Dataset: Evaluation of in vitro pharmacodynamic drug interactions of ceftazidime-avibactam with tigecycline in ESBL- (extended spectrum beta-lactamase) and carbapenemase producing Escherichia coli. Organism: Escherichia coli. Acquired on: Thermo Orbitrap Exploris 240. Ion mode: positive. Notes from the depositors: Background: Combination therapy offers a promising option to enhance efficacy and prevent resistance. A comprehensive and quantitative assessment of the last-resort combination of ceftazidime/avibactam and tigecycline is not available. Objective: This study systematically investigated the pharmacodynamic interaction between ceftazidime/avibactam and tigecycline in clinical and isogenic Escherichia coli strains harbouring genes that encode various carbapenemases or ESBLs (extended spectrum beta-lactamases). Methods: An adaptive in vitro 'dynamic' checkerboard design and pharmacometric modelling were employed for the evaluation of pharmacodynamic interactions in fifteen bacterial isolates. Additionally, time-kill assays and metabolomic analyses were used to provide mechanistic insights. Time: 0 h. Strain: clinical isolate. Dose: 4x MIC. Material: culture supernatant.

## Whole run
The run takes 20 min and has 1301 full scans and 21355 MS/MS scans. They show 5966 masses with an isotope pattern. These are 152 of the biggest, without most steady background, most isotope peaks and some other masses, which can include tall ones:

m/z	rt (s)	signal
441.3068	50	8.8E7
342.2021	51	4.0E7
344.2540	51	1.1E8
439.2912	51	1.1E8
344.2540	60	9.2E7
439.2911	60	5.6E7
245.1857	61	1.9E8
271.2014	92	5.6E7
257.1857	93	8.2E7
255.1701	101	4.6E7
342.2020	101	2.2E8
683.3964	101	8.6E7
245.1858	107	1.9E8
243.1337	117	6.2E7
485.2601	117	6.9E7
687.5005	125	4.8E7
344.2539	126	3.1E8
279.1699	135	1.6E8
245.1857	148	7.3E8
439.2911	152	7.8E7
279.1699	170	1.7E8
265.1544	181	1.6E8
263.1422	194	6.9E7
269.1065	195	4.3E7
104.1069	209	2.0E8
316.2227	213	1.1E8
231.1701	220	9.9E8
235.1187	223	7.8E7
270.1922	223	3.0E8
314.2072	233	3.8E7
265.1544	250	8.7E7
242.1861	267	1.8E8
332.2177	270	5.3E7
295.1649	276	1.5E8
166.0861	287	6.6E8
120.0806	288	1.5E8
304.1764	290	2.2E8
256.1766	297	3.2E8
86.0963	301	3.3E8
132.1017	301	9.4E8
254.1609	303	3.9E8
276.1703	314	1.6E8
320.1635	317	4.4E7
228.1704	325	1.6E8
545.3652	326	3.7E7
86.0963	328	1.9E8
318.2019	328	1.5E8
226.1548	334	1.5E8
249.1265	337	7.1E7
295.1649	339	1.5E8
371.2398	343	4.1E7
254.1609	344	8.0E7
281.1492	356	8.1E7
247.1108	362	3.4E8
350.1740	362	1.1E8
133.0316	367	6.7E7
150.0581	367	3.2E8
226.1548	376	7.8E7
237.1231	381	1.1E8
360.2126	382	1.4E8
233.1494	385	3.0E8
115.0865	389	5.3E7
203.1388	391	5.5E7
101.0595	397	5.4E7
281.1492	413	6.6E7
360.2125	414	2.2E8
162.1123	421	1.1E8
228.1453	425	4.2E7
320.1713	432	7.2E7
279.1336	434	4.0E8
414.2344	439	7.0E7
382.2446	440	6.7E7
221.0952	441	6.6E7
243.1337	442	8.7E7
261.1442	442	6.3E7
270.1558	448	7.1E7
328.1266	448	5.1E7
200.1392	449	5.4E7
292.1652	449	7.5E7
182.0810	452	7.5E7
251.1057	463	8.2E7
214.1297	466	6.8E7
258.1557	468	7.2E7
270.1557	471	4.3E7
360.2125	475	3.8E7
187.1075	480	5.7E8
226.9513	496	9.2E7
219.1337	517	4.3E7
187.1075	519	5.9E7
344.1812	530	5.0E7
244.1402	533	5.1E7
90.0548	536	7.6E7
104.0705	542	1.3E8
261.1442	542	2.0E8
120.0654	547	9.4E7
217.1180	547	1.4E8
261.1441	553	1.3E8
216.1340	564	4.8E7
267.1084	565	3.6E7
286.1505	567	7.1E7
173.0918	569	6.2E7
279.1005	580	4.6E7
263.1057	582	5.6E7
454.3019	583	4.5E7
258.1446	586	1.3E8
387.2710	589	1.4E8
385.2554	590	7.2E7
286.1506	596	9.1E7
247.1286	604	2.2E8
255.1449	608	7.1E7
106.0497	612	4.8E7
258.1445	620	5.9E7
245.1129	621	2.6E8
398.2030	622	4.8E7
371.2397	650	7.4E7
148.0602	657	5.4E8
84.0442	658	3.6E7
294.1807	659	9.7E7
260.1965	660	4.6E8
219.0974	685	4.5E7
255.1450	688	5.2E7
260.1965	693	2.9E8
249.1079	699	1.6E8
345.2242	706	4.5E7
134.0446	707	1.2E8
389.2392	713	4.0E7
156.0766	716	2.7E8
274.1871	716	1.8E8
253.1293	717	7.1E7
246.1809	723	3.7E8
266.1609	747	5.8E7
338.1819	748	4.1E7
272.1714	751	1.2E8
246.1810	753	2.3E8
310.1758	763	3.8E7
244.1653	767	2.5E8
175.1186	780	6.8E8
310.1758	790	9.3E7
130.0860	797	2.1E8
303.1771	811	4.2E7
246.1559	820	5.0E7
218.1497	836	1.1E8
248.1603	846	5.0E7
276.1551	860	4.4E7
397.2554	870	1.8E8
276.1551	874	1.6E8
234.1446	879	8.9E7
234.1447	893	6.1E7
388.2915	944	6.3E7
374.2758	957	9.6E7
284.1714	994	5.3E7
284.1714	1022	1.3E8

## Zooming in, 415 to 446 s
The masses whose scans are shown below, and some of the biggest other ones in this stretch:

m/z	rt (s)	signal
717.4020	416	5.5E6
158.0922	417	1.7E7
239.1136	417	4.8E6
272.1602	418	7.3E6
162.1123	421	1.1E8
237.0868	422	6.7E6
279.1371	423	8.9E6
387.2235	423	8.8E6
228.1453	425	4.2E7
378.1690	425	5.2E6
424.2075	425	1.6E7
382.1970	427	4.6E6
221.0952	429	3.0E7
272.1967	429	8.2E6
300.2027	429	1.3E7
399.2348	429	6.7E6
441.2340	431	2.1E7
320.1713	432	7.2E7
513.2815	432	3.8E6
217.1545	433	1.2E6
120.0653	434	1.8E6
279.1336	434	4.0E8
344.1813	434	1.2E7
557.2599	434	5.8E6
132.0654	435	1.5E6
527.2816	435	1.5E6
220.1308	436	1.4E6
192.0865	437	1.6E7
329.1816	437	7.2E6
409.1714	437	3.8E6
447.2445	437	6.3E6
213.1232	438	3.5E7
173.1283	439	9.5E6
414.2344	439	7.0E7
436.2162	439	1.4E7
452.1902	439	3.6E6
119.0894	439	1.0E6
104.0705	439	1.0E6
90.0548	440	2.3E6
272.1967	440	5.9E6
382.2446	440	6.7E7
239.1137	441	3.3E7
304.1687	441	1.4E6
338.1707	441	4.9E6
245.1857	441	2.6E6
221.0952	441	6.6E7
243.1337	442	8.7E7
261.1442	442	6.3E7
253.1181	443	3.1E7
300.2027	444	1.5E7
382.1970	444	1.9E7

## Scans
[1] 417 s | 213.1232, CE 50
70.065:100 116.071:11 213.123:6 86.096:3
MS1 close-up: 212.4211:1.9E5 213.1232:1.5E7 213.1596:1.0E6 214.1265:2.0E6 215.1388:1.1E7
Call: Likely formula C10H16N2O3 ([M+H]+, ion C10H17N2O3+). Likely class: Carboxylic acids and derivatives.
Annotated peaks:
213.123 precursor
116.071 C5H10NO2+ (C5H7NO lost)
70.065 C4H8N+
Chance of each structure for C10H16N2O3 [M+H]+:
56% Pro-Pro, O=C(O)C1CCCN1C(=O)C1CCCN1
44% something else

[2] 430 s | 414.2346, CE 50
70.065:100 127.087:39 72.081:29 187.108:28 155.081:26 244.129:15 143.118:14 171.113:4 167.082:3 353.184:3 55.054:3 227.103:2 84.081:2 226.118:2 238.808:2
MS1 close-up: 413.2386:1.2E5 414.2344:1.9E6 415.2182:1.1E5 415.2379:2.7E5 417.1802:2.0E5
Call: [M+H]+ of C18H31N5O6; a weak lead is CC(N)C(=O)NC(C(=O)NCC(=O)N1CCCC1C(=O)NC(C)C(=O)O)C(C)C or something close to it. Likely class: Polypeptides.
Annotated peaks:
244.129 C10H18N3O4+
187.108 C8H15N2O3+
155.081 C7H11N2O2+
143.118 C7H15N2O+
127.087 C6H11N2O+
72.081 C4H10N+
70.065 C4H8N+
Chance of each structure for C18H31N5O6 [M+H]+:
39% CC(N)C(=O)NC(C(=O)NCC(=O)N1CCCC1C(=O)NC(C)C(=O)O)C(C)C
3% CC(NC(=O)C1CCCN1C(=O)CNC(=O)C(C)NC(=O)C(N)C(C)C)C(=O)O (in silico)
58% something else

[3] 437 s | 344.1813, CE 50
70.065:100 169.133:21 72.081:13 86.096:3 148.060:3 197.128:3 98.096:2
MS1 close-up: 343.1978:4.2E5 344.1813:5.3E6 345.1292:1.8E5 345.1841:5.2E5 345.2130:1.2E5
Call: [M+H]+ of C15H25N3O6; probably Pro-Val-Glu, CC(C)C(NC(=O)C1CCCN1)C(=O)NC(CCC(=O)O)C(=O)O or a near isomer.
Annotated peaks:
169.133 C9H17N2O+
72.081 C4H10N+
70.065 C4H8N+

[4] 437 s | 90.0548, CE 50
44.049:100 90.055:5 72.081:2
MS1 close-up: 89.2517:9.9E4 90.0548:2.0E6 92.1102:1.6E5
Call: Likely formula C3H7NO2 ([M+H]+, ion C3H8NO2+).
Annotated peaks:
90.055 precursor
44.049 C2H6N+ (CH2O2 lost)
Chance of each structure for C3H7NO2 [M+H]+:
37% Sarcosine, CNCC(=O)O
63% something else

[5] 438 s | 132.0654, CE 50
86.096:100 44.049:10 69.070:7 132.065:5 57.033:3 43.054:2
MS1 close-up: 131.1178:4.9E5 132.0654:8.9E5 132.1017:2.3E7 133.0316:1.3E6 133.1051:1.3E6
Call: Composition C5H10NO3+; not identified further. Much of the strong signal is not assigned to this ion. The spectrum may be mixed.

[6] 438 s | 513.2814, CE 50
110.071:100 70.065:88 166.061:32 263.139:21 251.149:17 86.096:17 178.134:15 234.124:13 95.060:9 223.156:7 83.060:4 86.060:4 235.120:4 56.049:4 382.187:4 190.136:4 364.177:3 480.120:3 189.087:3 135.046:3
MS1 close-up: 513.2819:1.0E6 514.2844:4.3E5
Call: [M+H]+ of C26H36N6O5; a weak lead is Angiotensin I/II (5-8), CCC(C)C(N)C(=O)NC(Cc1cnc[nH]1)C(=O)N1CCCC1C(=O)NC(Cc1ccccc1)C(=O)O or something close to it. Likely class: Polypeptides.
Annotated peaks:
263.139 C14H19N2O3+
234.124 C12H16N3O2+
223.156 C11H19N4O+
178.134 C10H16N3+
166.061 C7H8N3O2+
110.071 C5H8N3+
95.060 C5H7N2+
86.096 C5H12N+
86.060 C4H8NO+
83.060 C4H7N2+
70.065 C4H8N+

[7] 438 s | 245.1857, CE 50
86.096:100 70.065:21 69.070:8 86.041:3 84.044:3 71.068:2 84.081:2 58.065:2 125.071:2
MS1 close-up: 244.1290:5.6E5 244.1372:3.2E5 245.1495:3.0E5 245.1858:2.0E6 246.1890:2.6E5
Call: [M+H]+ of C12H24N2O3; a weak lead is H-Leu-Ile-OH, CCC(C)C(NC(=O)C(N)CC(C)C)C(=O)O or something close to it. Likely class: Carboxylic acids and derivatives.
Annotated peaks:
86.096 C5H12N+
70.065 C4H8N+
69.070 C5H9+

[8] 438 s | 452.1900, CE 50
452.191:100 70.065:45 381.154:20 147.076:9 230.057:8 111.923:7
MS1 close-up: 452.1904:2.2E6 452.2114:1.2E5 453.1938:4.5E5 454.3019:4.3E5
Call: Appears at about the same time as scan 2, and together they fit one molecule, C18H31N5O6, as [M+H]+ there and [M+K]+ here. So this ion is probably C18H31KN5O6+.
Annotated peaks:
452.191 precursor
230.057 C11H13KNO2+
147.076 C5H11N2O3+
70.065 C4H8N+

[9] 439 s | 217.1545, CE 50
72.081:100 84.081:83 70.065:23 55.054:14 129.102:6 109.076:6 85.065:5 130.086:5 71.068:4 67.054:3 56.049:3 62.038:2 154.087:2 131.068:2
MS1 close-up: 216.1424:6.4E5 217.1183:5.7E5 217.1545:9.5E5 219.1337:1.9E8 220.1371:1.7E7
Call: Likely formula C10H20N2O3 ([M+H]+, ion C10H21N2O3+).
Annotated peaks:
130.086 C6H12NO2+ (C4H9NO lost)
129.102 C6H13N2O+ (C4H8O2 lost)
109.076 C6H9N2+
85.065 C5H9O+
84.081 C5H10N+
72.081 C4H10N+
70.065 C4H8N+
55.054 C4H7+
Chance of each structure for C10H20N2O3 [M+H]+:
12% Valylvaline, CC(C)C(N)C(=O)NC(C(=O)O)C(C)C
88% something else

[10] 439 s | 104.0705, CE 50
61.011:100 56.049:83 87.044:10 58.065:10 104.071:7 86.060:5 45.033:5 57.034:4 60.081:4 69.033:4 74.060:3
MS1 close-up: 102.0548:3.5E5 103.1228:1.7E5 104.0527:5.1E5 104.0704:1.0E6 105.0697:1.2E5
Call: Likely formula C4H9NO2 ([M+H]+, ion C4H10NO2+). Much of the strong signal is not assigned to this ion.

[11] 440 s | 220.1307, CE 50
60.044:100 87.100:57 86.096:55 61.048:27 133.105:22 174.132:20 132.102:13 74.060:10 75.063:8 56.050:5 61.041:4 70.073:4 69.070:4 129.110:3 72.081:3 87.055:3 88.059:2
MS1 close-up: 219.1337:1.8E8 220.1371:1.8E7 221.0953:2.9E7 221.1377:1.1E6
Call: By mass alone: 132.102 C6H14NO2+, 86.096 C5H12N+, 74.060 C3H8NO+, 60.044 C2H6NO+, 56.050 C3H6N+. No confident formula. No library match. The spectrum may be mixed.

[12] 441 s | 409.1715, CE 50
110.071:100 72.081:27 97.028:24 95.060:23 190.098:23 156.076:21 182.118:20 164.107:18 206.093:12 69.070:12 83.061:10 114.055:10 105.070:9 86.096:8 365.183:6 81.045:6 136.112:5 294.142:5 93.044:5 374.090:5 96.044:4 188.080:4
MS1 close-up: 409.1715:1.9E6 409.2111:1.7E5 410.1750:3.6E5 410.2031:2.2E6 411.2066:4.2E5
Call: Precursor loses C8H13NO5 to 206.093. Tentative formulas, best first: C18H25N4O7+ 0.53. If right, neutral C18H24N4O7, [M+H]+. If C18H25N4O7+: fragment formulas: 206.093 C10H12N3O2+, 190.098 C10H12N3O+, 182.118 C10H16NO2+, 164.107 C10H14NO+, 156.076 C6H10N3O2+, 136.112 C9H14N+, 114.055 C5H8NO2+, 110.071 C5H8N3+, 105.070 C8H9+, 97.028 C5H5O2+, 96.044 C5H6NO+, 95.060 C5H7N2+, 93.044 C5H5N2+, 86.096 C5H12N+, 83.061 C4H7N2+, 81.045 C4H5N2+, 72.081 C4H10N+, 69.070 C5H9+. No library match.

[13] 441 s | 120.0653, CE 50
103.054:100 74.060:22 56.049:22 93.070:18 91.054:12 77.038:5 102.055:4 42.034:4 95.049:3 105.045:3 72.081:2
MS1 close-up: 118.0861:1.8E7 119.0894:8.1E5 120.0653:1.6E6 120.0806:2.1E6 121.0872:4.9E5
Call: Composition C4H10NO3+; not identified further. The spectrum may be mixed.

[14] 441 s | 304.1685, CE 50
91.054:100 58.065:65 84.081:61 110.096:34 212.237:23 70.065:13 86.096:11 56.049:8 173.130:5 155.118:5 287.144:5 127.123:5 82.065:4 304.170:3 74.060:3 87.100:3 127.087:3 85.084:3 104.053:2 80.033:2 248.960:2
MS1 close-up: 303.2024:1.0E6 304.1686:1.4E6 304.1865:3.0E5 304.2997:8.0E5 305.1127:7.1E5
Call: Ion formula probably C13H24N3O5+. The selected precursor is its M+2 isotope peak.

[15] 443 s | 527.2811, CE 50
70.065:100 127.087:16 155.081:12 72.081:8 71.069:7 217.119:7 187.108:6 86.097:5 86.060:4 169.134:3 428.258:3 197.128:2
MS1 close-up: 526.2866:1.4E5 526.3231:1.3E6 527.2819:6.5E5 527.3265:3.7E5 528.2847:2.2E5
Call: Ion formula probably C23H39N6O8+. Likely class: Polypeptides.
Annotated peaks:
187.108 C8H15N2O3+
155.081 C7H11N2O2+
127.087 C6H11N2O+
86.097 C5H12N+
72.081 C4H10N+
70.065 C4H8N+

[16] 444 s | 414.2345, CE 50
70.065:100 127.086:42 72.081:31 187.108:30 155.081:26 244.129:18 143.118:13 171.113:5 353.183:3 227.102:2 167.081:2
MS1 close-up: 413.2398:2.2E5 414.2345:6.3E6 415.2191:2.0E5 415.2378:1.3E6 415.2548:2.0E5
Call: [M+H]+ of C18H31N5O6; a weak lead is CC(N)C(=O)NC(C(=O)NCC(=O)N1CCCC1C(=O)NC(C)C(=O)O)C(C)C or something close to it. Likely class: Polypeptides.
Annotated peaks:
244.129 C10H18N3O4+
187.108 C8H15N2O3+
171.113 C8H15N2O2+
155.081 C7H11N2O2+
143.118 C7H15N2O+
127.086 C6H11N2O+
72.081 C4H10N+
70.065 C4H8N+
Chance of each structure for C18H31N5O6 [M+H]+:
39% CC(N)C(=O)NC(C(=O)NCC(=O)N1CCCC1C(=O)NC(C)C(=O)O)C(C)C
3% CC(NC(=O)C1CCCN1C(=O)CNC(=O)C(C)NC(=O)C(N)C(C)C)C(=O)O (in silico)
58% something else

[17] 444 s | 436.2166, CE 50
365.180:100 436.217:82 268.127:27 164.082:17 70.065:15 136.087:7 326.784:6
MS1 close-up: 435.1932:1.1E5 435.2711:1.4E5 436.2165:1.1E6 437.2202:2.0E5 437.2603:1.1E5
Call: This mass peaks at the same time as that of scan 2, and together they fit one molecule, C18H31N5O6, as [M+H]+ there and [M+Na]+ here. The ion is then C18H31N5NaO6+.
Annotated peaks:
436.217 precursor
365.180 C15H26N4NaO5+ (C3H5NO lost)
268.127 C10H19N3NaO4+
164.082 C8H10N3O+
136.087 C7H10N3+
70.065 C4H8N+

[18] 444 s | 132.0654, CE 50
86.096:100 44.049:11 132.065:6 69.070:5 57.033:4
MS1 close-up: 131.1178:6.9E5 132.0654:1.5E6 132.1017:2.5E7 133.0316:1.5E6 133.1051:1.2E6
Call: Composition C5H10NO3+; not identified further. Much of the strong signal is not assigned to this ion. The spectrum may be mixed.

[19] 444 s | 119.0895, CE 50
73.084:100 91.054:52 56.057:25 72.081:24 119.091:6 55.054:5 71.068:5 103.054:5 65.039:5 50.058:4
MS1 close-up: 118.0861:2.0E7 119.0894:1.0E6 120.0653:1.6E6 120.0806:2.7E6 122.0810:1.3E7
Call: Precursor loses CH2O2 to 73.084. No confident formula. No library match.

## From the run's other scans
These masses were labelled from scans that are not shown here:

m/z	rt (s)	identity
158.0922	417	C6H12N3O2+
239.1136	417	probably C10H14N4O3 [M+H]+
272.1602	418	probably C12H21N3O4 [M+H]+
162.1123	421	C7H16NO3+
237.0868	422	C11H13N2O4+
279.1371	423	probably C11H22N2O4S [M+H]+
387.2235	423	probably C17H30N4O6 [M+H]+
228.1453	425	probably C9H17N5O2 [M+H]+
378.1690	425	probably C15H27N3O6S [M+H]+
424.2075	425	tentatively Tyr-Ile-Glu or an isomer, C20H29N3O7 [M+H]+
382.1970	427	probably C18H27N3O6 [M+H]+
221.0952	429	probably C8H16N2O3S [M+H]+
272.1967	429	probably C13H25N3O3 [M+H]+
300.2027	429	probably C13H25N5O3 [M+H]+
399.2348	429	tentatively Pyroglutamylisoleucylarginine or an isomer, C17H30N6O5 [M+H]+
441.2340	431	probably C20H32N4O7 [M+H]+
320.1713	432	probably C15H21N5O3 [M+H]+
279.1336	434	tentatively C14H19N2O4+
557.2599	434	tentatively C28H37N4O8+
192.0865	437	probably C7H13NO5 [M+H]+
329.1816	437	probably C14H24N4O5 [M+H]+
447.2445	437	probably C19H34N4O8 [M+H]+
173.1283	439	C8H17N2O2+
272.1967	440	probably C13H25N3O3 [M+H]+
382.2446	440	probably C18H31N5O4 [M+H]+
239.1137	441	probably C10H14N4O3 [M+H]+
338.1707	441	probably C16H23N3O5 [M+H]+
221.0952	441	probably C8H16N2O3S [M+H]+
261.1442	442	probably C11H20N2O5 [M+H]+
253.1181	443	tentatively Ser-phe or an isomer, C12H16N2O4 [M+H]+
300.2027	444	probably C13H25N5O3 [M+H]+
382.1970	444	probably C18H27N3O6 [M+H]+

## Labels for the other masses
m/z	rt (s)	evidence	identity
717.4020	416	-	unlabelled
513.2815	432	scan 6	tentatively Angiotensin I/II (5-8) or an isomer, C26H36N6O5 [M+H]+
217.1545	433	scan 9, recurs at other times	probably C10H20N2O3 [M+H]+ (perhaps background, or a peak's tail)
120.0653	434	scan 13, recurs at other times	probably C4H10NO3+ (the spectrum may be mixed) (perhaps background, or a peak's tail)
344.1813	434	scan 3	likely Pro-Val-Glu or an isomer, C15H25N3O6 [M+H]+
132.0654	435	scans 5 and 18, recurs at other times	probably C5H10NO3+ (the spectrum may be mixed) (perhaps background, or a peak's tail)
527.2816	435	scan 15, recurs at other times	tentatively C23H39N6O8+ (perhaps background, or a peak's tail)
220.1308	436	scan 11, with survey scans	probably an isotope peak of 219.1337
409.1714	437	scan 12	unlabelled
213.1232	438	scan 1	probably C10H16N2O3 [M+H]+
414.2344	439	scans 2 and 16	tentatively CC(N)C(=O)NC(C(=O)NCC(=O)N1CCCC1C(=O)NC(C)C(=O)O)C(C)C or an isomer, C18H31N5O6 [M+H]+
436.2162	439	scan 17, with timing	probably [M+Na]+ of the molecule that gives 414.2344 (C18H31N5O6)
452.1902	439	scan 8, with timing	probably [M+K]+ of the molecule that gives 414.2344 (C18H31N5O6)
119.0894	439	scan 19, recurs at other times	unlabelled (perhaps background, or a peak's tail)
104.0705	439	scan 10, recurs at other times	probably C4H9NO2 [M+H]+ (the spectrum may be mixed) (perhaps background, or a peak's tail)
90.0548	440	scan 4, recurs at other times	probably C3H7NO2 [M+H]+ (perhaps background, or a peak's tail)
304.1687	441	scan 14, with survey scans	probably an isotope peak of 302.1707
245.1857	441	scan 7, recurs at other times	tentatively H-Leu-Ile-OH or an isomer, C12H24N2O3 [M+H]+ (perhaps background, or a peak's tail)
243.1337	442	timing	probably [M+H-H2O]+ of the molecule that gives 261.1442 (C11H20N2O5)

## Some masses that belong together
- At 439 s, 3 masses probably come from one molecule, tentatively CC(N)C(=O)NC(C(=O)NCC(=O)N1CCCC1C(=O)NC(C)C(=O)O)C(C)C or an isomer (C18H31N5O6): 414.2344 [M+H]+, 436.2162 [M+Na]+ and 452.1902 [M+K]+.
- At 442 s, 2 masses probably come from one molecule, C11H20N2O5: 261.1442 [M+H]+ and 243.1337 [M+H-H2O]+.